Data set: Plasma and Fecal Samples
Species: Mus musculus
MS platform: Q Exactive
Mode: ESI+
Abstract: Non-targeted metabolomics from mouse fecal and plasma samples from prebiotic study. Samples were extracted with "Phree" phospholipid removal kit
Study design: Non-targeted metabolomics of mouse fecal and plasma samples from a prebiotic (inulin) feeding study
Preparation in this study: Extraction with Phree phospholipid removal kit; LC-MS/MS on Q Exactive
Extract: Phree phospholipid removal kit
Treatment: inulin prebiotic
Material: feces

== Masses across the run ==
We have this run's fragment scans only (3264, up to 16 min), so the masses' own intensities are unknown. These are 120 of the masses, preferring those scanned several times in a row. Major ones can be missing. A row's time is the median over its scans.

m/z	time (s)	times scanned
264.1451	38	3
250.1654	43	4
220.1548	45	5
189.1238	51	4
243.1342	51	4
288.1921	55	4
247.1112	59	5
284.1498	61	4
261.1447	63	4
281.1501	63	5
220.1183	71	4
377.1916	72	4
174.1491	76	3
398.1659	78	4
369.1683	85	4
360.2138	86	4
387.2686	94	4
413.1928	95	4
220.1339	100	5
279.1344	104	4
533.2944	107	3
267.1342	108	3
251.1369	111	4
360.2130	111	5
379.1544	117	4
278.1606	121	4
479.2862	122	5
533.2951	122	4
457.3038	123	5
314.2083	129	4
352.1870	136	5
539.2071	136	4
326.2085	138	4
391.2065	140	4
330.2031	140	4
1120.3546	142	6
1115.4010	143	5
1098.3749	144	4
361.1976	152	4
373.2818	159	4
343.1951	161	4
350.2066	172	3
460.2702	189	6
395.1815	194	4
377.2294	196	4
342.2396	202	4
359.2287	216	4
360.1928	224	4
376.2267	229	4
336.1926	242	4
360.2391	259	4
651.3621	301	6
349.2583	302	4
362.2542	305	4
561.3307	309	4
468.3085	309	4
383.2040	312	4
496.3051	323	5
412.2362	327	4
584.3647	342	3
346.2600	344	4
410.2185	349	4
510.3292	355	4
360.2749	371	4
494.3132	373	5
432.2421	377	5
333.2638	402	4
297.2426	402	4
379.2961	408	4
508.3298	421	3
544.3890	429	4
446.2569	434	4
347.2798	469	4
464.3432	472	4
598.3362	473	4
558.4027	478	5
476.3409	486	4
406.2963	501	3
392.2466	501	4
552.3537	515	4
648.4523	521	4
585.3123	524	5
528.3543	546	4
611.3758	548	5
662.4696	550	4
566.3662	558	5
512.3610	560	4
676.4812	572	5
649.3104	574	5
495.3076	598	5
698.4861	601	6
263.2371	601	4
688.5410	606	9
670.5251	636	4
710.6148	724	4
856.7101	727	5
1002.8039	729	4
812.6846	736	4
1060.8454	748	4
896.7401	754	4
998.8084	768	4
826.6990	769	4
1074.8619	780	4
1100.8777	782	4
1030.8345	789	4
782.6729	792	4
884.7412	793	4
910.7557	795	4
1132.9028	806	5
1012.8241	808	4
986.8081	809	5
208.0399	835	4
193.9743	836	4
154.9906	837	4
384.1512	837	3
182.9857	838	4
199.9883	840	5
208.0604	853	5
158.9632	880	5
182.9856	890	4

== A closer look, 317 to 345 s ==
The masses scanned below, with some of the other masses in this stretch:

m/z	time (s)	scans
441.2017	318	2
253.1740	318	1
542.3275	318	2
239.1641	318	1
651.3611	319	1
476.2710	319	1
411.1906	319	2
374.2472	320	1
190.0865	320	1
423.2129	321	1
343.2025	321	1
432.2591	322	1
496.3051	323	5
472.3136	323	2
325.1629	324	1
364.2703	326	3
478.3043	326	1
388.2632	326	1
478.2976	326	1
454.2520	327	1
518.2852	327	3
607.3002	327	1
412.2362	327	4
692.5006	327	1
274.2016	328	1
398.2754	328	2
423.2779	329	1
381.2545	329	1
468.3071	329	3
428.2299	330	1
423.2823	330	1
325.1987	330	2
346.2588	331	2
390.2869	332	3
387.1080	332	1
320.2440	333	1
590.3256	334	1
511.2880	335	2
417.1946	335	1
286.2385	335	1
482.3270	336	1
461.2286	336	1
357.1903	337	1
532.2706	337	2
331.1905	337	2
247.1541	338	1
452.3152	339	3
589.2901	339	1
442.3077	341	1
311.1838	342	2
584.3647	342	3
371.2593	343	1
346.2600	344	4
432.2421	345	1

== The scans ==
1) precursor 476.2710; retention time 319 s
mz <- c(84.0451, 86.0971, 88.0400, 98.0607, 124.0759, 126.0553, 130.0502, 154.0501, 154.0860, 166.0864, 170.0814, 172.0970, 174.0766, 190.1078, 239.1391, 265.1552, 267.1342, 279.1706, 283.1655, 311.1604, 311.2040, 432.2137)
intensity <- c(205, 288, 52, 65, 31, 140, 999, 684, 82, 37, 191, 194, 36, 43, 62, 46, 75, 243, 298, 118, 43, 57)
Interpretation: Fragments with one fitting formula: 130.0502 C5H8NO3+, 98.0607 C5H8NO+, 88.0400 C3H6NO2+, 86.0971 C5H12N+, 84.0451 C4H6NO+. Possible markers: 86.0971 (leucine or isoleucine immonium), 84.0451 (glutamate or glutamine fragment). Formula: undetermined. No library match.

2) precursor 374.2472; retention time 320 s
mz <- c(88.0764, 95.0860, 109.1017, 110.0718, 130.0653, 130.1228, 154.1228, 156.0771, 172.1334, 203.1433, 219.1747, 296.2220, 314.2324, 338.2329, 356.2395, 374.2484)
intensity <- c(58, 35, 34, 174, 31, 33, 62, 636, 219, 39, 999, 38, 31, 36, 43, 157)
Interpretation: C21H32N3O3+; most likely C21H31N3O3 as [M+H]+. No structure assigned. Class: Carboxylic acids and derivatives.
Assigned peaks: 374.2484: C21H32N3O3+ (precursor) | 219.1747: C15H23O+ | 172.1334: C9H18NO2+ | 156.0771: C6H10N3O2+ | 154.1228: C9H16NO+ | 110.0718: C5H8N3+ | 88.0764: C4H10NO+
Ranked candidates for C21H31N3O3 [M+H]+: CC(C)(C)c1cc(CNC(Cc2cnc[nH]2)C(=O)O)cc(C(C)(C)C)c1O (in silico) 0.20 | something else 0.80

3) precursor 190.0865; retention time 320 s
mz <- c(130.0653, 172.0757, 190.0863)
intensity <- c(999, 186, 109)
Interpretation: C11H12NO2+; most likely C11H11NO2 as [M+H]+. No structure assigned.
Assigned peaks: 190.0863: C11H12NO2+ (precursor) | 172.0757: C11H10NO+ (H2O lost) | 130.0653: C9H8N+ (C2H4O2 lost)

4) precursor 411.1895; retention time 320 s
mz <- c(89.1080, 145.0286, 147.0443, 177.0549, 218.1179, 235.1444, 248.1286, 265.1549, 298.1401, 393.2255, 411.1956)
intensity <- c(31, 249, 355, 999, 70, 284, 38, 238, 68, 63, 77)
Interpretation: [M+H]+ of C23H26N2O5, probably COc1cc(C=CC(=O)NCCCCNC(=O)C=Cc2ccc(O)cc2)ccc1O. Class: Cinnamic acids and derivatives.
Assigned peaks: 411.1956: C23H27N2O5+ (precursor) | 265.1549: C14H21N2O3+ | 235.1444: C13H19N2O2+ from *NCCCCNC(=O)C=Cc1ccc(O)cc1 | 218.1179: C13H16NO2+ from *CCCCNC(=O)C=Cc1ccc(O)cc1 | 177.0549: C10H9O3+ feruloyl acylium | 147.0443: C9H7O2+ coumaroyl acylium | 145.0286: C9H5O2+
Ranked candidates for C23H26N2O5 [M+H]+: COc1cc(C=CC(=O)NCCCCNC(=O)C=Cc2ccc(O)cc2)ccc1O 0.72 | Coumaroyl feruloylputrescine, COc1cc(C=CC(=O)N(CCCCN)C(=O)C=Cc2ccc(O)cc2)ccc1O 0.04 | something else 0.24

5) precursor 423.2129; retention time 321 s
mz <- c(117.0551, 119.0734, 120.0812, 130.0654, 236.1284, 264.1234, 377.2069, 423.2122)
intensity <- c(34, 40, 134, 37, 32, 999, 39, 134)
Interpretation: C21H31N2O7+; most likely C21H30N2O7 as [M+H]+. No structure assigned. Class: Carboxylic acids and derivatives.
Assigned peaks: 423.2122: C21H31N2O7+ (precursor) | 264.1234: C14H18NO4+ | 120.0812: C8H10N+
Ranked candidates for C21H30N2O7 [M+H]+: CC(C)CC(NC(=O)C(Cc1ccccc1)NC(CCCC(=O)O)C(=O)O)C(=O)O (in silico) 0.10 | CCC(C)C(NC(=O)C(Cc1ccccc1)NC(CCCC(=O)O)C(=O)O)C(=O)O (in silico) 0.04 | something else 0.86

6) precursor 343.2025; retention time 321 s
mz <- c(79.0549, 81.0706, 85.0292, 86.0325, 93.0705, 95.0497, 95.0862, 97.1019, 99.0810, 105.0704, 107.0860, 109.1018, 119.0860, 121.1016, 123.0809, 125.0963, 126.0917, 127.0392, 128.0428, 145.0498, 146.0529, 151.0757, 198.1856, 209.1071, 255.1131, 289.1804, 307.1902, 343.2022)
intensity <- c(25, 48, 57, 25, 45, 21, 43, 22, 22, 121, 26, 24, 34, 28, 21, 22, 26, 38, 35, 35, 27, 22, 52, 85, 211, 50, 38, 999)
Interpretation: Fragments with one fitting formula: 123.0809 C8H11O+, 121.1016 C9H13+, 119.0860 C9H11+, 109.1018 C8H13+, 107.0860 C8H11+, 105.0704 C8H9+, 99.0810 C6H11O+, 97.1019 C7H13+, 95.0862 C7H11+, 95.0497 C6H7O+, 93.0705 C7H9+, 85.0292 C4H5O2+, 81.0706 C6H9+, 79.0549 C6H7+. Candidate ion formulas, none certain: C20H27N2O3+, score 0.38. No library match.

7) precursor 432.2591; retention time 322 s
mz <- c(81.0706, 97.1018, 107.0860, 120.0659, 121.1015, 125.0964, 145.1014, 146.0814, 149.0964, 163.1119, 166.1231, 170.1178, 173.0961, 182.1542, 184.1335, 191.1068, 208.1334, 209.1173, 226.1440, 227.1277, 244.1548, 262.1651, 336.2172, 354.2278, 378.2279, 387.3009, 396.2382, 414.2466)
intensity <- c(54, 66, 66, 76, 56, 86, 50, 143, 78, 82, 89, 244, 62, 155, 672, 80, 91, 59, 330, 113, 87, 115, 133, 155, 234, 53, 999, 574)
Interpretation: Best ion formula, uncertain: C21H38NO8+. This spectrum alone may not be enough to confirm it.
Assigned peaks: 396.2382: C21H34NO6+ (2 H2O lost) | 378.2279: C21H32NO5+ (3 H2O lost) | 354.2278: C19H32NO5+ (C2H6O3 lost) | 336.2172: C19H30NO4+ | 262.1651: C12H24NO5+ | 244.1548: C12H22NO4+ | 227.1277: C12H19O4+ | 226.1440: C12H20NO3+ | 209.1173: C12H17O3+ | 208.1334: C12H18NO2+ | 191.1068: C12H15O2+ | 184.1335: C10H18NO2+ | 182.1542: C11H20NO+ | 173.0961: C12H13O+ | 170.1178: C9H16NO2+ | 166.1231: C10H16NO+ | 163.1119: C11H15O+ | 149.0964: C10H13O+ | 146.0814: C6H12NO3+ | 145.1014: C11H13+ | 125.0964: C8H13O+ | 121.1015: C9H13+ | 120.0659: C4H10NO3+ | 107.0860: C8H11+ | 97.1018: C7H13+ | 81.0706: C6H9+

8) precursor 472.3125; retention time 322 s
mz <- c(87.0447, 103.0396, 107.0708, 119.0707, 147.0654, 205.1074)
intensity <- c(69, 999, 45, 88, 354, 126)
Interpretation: C21H46NO10+; most likely C21H42O10 as [M+NH4]+. No structure assigned. Class: Carboxylic acids and derivatives.
Assigned peaks: 205.1074: C9H17O5+ | 147.0654: C6H11O4+ | 119.0707: C5H11O3+ | 107.0708: C4H11O3+ | 103.0396: C4H7O3+ | 87.0447: C4H7O2+

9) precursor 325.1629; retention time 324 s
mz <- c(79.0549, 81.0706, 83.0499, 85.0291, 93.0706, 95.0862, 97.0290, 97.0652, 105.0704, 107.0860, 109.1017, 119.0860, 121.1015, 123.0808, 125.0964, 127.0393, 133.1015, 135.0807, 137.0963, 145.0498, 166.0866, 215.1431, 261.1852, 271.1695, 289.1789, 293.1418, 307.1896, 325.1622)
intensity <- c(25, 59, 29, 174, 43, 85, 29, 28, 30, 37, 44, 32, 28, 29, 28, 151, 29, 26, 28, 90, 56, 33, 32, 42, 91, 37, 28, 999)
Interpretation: Best ion formula, uncertain: C15H26NaO6+. This ion alone may not settle the call.
Assigned peaks: 325.1622: C15H26NaO6+ (precursor) | 145.0498: C6H9O4+ | 137.0963: C9H13O+ | 135.0807: C9H11O+ | 133.1015: C10H13+ | 127.0393: C6H7O3+ | 125.0964: C8H13O+ | 123.0808: C8H11O+ | 121.1015: C9H13+ | 119.0860: C9H11+ | 109.1017: C8H13+ | 107.0860: C8H11+ | 105.0704: C8H9+ | 97.0652: C6H9O+ | 97.0290: C5H5O2+ | 95.0862: C7H11+ | 93.0706: C7H9+ | 85.0291: C4H5O2+ | 83.0499: C5H7O+ | 81.0706: C6H9+ | 79.0549: C6H7+

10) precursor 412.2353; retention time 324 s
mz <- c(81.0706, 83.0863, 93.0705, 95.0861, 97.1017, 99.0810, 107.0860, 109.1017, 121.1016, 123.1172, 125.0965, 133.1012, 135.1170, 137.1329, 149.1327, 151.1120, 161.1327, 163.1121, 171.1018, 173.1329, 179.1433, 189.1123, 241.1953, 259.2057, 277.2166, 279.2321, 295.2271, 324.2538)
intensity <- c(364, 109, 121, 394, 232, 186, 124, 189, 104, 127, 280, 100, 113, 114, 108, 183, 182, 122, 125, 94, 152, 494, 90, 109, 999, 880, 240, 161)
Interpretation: Best ion formula, uncertain: C18H38NO7S+.
Assigned peaks: 189.1123: C9H17O4+ | 179.1433: C12H19O+ | 173.1329: C13H17+ | 171.1018: C9H15O3+ | 163.1121: C11H15O+ | 161.1327: C12H17+ | 151.1120: C10H15O+ | 149.1327: C11H17+ | 137.1329: C10H17+ | 135.1170: C10H15+ | 133.1012: C10H13+ | 125.0965: C8H13O+ | 123.1172: C9H15+ | 121.1016: C9H13+ | 109.1017: C8H13+ | 107.0860: C8H11+ | 99.0810: C6H11O+ | 97.1017: C7H13+ | 95.0861: C7H11+ | 93.0705: C7H9+ | 83.0863: C6H11+ | 81.0706: C6H9+

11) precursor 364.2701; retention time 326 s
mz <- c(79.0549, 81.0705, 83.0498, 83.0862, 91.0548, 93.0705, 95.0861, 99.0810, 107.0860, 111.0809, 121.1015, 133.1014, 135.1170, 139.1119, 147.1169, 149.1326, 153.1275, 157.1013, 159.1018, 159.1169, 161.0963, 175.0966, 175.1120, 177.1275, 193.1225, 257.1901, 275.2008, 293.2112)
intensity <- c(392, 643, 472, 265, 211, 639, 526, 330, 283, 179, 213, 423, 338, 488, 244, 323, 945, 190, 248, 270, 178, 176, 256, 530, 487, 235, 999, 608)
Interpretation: A weak lead: FA 18:1;O4, C18H34O6, [M+NH4]+.
Assigned peaks: 293.2112: C18H29O3+ | 275.2008: C18H27O2+ | 193.1225: C12H17O2+ | 177.1275: C12H17O+ | 175.1120: C12H15O+ | 175.0966: C8H15O4+ | 161.0963: C11H13O+ | 159.1169: C12H15+ | 159.1018: C8H15O3+ | 157.1013: C12H13+ | 153.1275: C10H17O+ | 149.1326: C11H17+ | 147.1169: C11H15+ | 139.1119: C9H15O+ | 135.1170: C10H15+ | 133.1014: C10H13+ | 121.1015: C9H13+ | 111.0809: C7H11O+ | 107.0860: C8H11+ | 99.0810: C6H11O+ | 95.0861: C7H11+ | 93.0705: C7H9+ | 91.0548: C7H7+ | 83.0862: C6H11+ | 83.0498: C5H7O+ | 81.0705: C6H9+ | 79.0549: C6H7+

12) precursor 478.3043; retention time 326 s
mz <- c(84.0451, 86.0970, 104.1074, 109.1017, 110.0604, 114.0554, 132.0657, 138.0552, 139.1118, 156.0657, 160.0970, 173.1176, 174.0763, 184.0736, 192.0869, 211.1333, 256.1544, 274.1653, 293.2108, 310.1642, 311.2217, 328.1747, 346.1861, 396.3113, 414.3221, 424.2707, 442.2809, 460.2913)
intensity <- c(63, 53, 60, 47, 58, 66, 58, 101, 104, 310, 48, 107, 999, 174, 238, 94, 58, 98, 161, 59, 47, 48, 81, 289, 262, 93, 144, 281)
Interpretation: Candidate ion formulas, none certain: C23H44NO9+, score 0.54. Top candidate: [M+H]+ of C23H43NO9. If C23H44NO9+: assigned ions: 460.2913 C23H42NO8+, 442.2809 C23H40NO7+, 424.2707 C23H38NO6+, 346.1861 C16H28NO7+, 311.2217 C18H31O4+, 274.1653 C13H24NO5+, 256.1544 C13H22NO4+, 211.1333 C12H19O3+, 192.0869 C7H14NO5+, 174.0763 C7H12NO4+, 173.1176 C9H17O3+, 160.0970 C7H14NO3+, 156.0657 C7H10NO3+, 139.1118 C9H15O+, 138.0552 C7H8NO2+, 132.0657 C5H10NO3+, 114.0554 C5H8NO2+, 110.0604 C6H8NO+, 109.1017 C8H13+, 104.1074 C5H14NO+, 86.0970 C5H12N+, 84.0451 C4H6NO+. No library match.

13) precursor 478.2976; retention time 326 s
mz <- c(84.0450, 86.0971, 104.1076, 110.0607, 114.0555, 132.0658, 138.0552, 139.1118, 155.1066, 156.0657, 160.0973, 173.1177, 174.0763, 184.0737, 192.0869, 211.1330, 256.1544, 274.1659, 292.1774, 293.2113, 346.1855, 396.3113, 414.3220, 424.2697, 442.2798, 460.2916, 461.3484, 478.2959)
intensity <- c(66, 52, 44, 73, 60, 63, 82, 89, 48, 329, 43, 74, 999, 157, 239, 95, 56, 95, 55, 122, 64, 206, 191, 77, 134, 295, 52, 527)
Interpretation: Fragments with one fitting formula: 132.0658 C5H10NO3+, 114.0555 C5H8NO2+, 110.0607 C6H8NO+, 86.0971 C5H12N+, 84.0450 C4H6NO+. Formula: undetermined. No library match.

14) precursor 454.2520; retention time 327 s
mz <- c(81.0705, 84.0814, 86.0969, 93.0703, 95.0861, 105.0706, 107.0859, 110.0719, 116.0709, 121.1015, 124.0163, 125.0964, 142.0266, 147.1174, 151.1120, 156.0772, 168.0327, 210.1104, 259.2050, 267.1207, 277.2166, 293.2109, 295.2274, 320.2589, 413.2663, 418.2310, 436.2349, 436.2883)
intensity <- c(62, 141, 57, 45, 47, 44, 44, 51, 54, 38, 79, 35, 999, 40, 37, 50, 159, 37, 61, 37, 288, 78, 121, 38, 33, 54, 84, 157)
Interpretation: Fragments with one fitting formula: 116.0709 C5H10NO2+, 86.0969 C5H12N+, 84.0814 C5H10N+, 81.0705 C6H9+. Formula: undetermined. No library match.

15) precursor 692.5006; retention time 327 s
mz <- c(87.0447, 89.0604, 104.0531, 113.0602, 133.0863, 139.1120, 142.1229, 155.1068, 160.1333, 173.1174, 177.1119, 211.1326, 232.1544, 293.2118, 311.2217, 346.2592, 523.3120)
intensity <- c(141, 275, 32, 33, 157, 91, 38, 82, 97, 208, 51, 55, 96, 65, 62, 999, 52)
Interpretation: Fragments with one fitting formula: 89.0604 C4H9O2+, 87.0447 C4H7O2+. Possible markers: 89.0604 (polyethylene glycol unit). Formula: undetermined. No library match.

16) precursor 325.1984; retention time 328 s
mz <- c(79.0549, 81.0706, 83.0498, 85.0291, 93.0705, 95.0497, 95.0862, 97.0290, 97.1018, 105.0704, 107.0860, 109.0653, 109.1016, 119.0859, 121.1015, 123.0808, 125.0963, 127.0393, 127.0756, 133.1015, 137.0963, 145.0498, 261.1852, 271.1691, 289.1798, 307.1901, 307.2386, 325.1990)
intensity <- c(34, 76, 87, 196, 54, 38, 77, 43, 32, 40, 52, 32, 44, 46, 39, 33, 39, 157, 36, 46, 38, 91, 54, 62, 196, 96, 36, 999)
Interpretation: Fragments with one fitting formula: 133.1015 C10H13+, 121.1015 C9H13+, 119.0859 C9H11+, 109.1016 C8H13+, 109.0653 C7H9O+, 107.0860 C8H11+, 105.0704 C8H9+, 97.1018 C7H13+, 97.0290 C5H5O2+, 95.0862 C7H11+, 95.0497 C6H7O+, 93.0705 C7H9+, 85.0291 C4H5O2+, 83.0498 C5H7O+, 81.0706 C6H9+, 79.0549 C6H7+. Candidate ion formulas, none certain: C16H30NaO5+, score 0.38. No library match.

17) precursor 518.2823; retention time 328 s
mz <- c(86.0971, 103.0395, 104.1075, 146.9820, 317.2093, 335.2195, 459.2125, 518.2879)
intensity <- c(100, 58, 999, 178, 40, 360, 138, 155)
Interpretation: C23H46NNaO8P+; most likely C23H46NO8P as [M+Na]+. No structure assigned. Class: Glycerophospholipids. This scan alone may not settle the call.
Assigned peaks: 518.2879: C23H46NNaO8P+ (precursor) | 459.2125: C20H37NaO8P+ (C3H9N lost) | 335.2195: C18H32NaO4+ | 146.9820: C2H5NaO4P+ | 104.1075: C5H14NO+ | 103.0395: C4H7O3+ | 86.0971: C5H12N+

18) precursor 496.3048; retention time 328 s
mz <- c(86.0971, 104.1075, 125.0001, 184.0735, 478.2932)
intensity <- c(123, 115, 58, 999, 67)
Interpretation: Appears at about the same time as scan 17, and the two masses fit one molecule, C23H46NO8P, as [M+Na]+ there and [M+H]+ here. Lipid PC 15:0 (C23H46NO8P, [M+H]+); chains and positions are not fixed.
Assigned peaks: 478.2932: C23H45NO7P+ (H2O lost) | 184.0735: C5H15NO4P+ | 125.0001: C2H6O4P+ | 104.1075: C5H14NO+ | 86.0971: C5H12N+

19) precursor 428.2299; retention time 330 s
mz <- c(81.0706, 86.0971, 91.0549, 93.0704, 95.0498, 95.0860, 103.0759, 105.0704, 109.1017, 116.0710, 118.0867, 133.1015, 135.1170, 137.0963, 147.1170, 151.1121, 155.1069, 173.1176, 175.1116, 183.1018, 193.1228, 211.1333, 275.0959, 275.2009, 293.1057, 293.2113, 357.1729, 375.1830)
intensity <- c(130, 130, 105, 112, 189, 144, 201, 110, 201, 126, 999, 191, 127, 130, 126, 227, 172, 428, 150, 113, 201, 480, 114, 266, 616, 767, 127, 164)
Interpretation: Fragments with one fitting formula: 147.1170 C11H15+, 135.1170 C10H15+, 133.1015 C10H13+, 118.0867 C5H12NO2+, 116.0710 C5H10NO2+, 109.1017 C8H13+, 105.0704 C8H9+, 103.0759 C5H11O2+, 95.0860 C7H11+, 95.0498 C6H7O+, 93.0704 C7H9+, 91.0549 C7H7+, 86.0971 C5H12N+, 81.0706 C6H9+. Candidate ion formulas, none certain: C21H34NO8+, score 0.17. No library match.

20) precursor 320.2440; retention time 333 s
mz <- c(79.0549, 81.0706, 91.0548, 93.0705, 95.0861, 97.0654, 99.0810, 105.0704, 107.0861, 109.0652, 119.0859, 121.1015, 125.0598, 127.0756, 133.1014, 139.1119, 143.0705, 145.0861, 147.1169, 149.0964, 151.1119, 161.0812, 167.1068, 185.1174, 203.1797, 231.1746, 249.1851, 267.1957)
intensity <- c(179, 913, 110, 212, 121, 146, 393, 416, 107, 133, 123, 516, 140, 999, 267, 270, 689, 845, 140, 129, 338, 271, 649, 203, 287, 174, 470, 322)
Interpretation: A weak lead: FA 16:1;O3, C16H30O5, [M+NH4]+.
Assigned peaks: 267.1957: C16H27O3+ (2 H2O + NH3 lost) | 249.1851: C16H25O2+ | 231.1746: C16H23O+ | 203.1797: C15H23+ | 167.1068: C10H15O2+ | 161.0812: C7H13O4+ | 151.1119: C10H15O+ | 149.0964: C10H13O+ | 147.1169: C11H15+ | 145.0861: C7H13O3+ | 143.0705: C7H11O3+ | 139.1119: C9H15O+ | 133.1014: C10H13+ | 127.0756: C7H11O2+ | 125.0598: C7H9O2+ | 121.1015: C9H13+ | 119.0859: C9H11+ | 109.0652: C7H9O+ | 107.0861: C8H11+ | 105.0704: C8H9+ | 99.0810: C6H11O+ | 97.0654: C6H9O+ | 95.0861: C7H11+ | 93.0705: C7H9+ | 91.0548: C7H7+ | 81.0706: C6H9+ | 79.0549: C6H7+

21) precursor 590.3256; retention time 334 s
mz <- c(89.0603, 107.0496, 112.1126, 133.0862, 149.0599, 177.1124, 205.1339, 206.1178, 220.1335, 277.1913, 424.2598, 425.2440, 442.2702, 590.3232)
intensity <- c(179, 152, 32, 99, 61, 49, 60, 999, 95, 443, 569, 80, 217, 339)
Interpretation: Fragments with one fitting formula: 107.0496 C7H7O+, 89.0603 C4H9O2+. Possible markers: 89.0603 (polyethylene glycol unit). Formula: undetermined. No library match.

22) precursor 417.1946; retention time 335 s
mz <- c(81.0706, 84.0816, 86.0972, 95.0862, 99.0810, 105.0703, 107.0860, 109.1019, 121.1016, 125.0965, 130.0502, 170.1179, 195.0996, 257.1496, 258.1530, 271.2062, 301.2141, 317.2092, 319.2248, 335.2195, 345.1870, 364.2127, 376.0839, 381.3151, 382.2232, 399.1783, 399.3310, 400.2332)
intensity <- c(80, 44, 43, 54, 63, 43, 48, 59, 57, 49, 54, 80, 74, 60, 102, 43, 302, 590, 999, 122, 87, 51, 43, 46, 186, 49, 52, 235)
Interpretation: Best ion formula, uncertain: C18H34NaO7S+. This scan alone may not settle the call.
Assigned peaks: 335.2195: C18H32NaO4+ (H2O3S lost) | 319.2248: C18H32NaO3+ (H2O4S lost) | 195.0996: C9H16NaO3+ | 125.0965: C8H13O+ | 121.1016: C9H13+ | 109.1019: C8H13+ | 107.0860: C8H11+ | 105.0703: C8H9+ | 99.0810: C6H11O+ | 95.0862: C7H11+ | 81.0706: C6H9+

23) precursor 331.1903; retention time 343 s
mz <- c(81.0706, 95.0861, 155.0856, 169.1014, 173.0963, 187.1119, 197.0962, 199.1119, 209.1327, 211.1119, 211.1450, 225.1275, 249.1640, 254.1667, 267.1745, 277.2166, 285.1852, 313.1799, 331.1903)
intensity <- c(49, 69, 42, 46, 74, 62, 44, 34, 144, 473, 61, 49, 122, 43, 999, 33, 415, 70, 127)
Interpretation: [M+H]+ of C20H26O4; a weak lead is 15-Hydroxy-7-oxodehydroabietic acid, CC(C)(O)c1ccc2c(c1)C(=O)CC1C(C)(C(=O)O)CCCC21C or something close to it. Class: Prenol lipids.
Assigned peaks: 331.1903: C20H27O4+ (precursor) | 313.1799: C20H25O3+ (H2O lost) | 285.1852: C19H25O2+ (CH2O2 lost) | 267.1745: C19H23O+ (CH2O2 + H2O lost) | 249.1640: C19H21+ | 225.1275: C16H17O+ | 211.1119: C15H15O+ | 209.1327: C16H17+ | 197.0962: C14H13O+ | 187.1119: C13H15O+ | 173.0963: C12H13O+ | 169.1014: C13H13+ | 155.0856: C12H11+ | 95.0861: C7H11+ | 81.0706: C6H9+
Ranked candidates for C20H26O4 [M+H]+: 15-Hydroxy-7-oxodehydroabietic acid, CC(C)(O)c1ccc2c(c1)C(=O)CC1C(C)(C(=O)O)CCCC21C 0.24 | C=C(CO)c1ccc2c(c1)C(O)CC1C(C)(C(=O)O)CCCC21C 0.12 | something else 0.64

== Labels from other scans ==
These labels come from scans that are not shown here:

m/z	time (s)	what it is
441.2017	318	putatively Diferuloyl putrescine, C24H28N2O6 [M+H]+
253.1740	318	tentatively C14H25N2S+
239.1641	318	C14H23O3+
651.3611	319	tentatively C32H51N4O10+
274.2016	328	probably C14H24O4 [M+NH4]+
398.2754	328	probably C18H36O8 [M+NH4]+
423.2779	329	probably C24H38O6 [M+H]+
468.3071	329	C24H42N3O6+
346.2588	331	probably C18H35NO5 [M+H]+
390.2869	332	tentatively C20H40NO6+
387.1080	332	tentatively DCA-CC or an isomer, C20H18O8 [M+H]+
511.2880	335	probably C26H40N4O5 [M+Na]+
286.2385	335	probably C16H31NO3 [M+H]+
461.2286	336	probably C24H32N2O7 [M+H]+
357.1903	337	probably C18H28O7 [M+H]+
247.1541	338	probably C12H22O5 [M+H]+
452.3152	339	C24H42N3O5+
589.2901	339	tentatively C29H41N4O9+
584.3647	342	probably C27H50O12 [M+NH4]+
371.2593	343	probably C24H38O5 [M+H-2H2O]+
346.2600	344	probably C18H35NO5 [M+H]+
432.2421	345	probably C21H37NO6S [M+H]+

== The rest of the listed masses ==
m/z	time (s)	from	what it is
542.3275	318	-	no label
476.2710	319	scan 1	no label
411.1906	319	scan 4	likely COc1cc(C=CC(=O)NCCCCNC(=O)C=Cc2ccc(O)cc2)ccc1O, C23H26N2O5 [M+H]+
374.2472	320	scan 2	probably C21H31N3O3 [M+H]+
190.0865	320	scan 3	probably C11H11NO2 [M+H]+
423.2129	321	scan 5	probably C21H30N2O7 [M+H]+
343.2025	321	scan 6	no label
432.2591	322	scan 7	tentatively C21H38NO8+
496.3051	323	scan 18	PC 15:0, C23H46NO8P [M+H]+
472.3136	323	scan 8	probably C21H42O10 [M+NH4]+
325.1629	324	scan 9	tentatively C15H26NaO6+
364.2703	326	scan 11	tentatively FA 18:1;O4, C18H34O6 [M+NH4]+
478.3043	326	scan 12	no label
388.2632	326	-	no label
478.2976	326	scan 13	no label
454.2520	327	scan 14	no label
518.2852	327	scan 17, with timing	probably [M+Na]+ of the molecule that gives 496.3051 (PC 15:0)
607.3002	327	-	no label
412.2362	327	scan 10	tentatively C18H38NO7S+
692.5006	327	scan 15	no label
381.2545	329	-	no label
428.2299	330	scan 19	no label
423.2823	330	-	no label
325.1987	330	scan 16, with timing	probably [M+Na]+ of the molecule that gives 320.2440 (tentatively FA 16:1;O3)
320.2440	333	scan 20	tentatively FA 16:1;O3, C16H30O5 [M+NH4]+
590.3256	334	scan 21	no label
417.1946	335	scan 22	tentatively C18H34NaO7S+
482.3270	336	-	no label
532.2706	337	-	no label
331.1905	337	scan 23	tentatively 15-Hydroxy-7-oxodehydroabietic acid or an isomer, C20H26O4 [M+H]+
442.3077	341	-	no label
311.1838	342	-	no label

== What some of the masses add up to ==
- At 323 s, 2 masses probably come from one molecule, PC 15:0 (C23H46NO8P): 496.3051 [M+H]+ and 518.2852 [M+Na]+.
- At 333 s, 2 masses probably come from one molecule, tentatively FA 16:1;O3 (C16H30O5): 320.2440 [M+NH4]+ and 325.1987 [M+Na]+.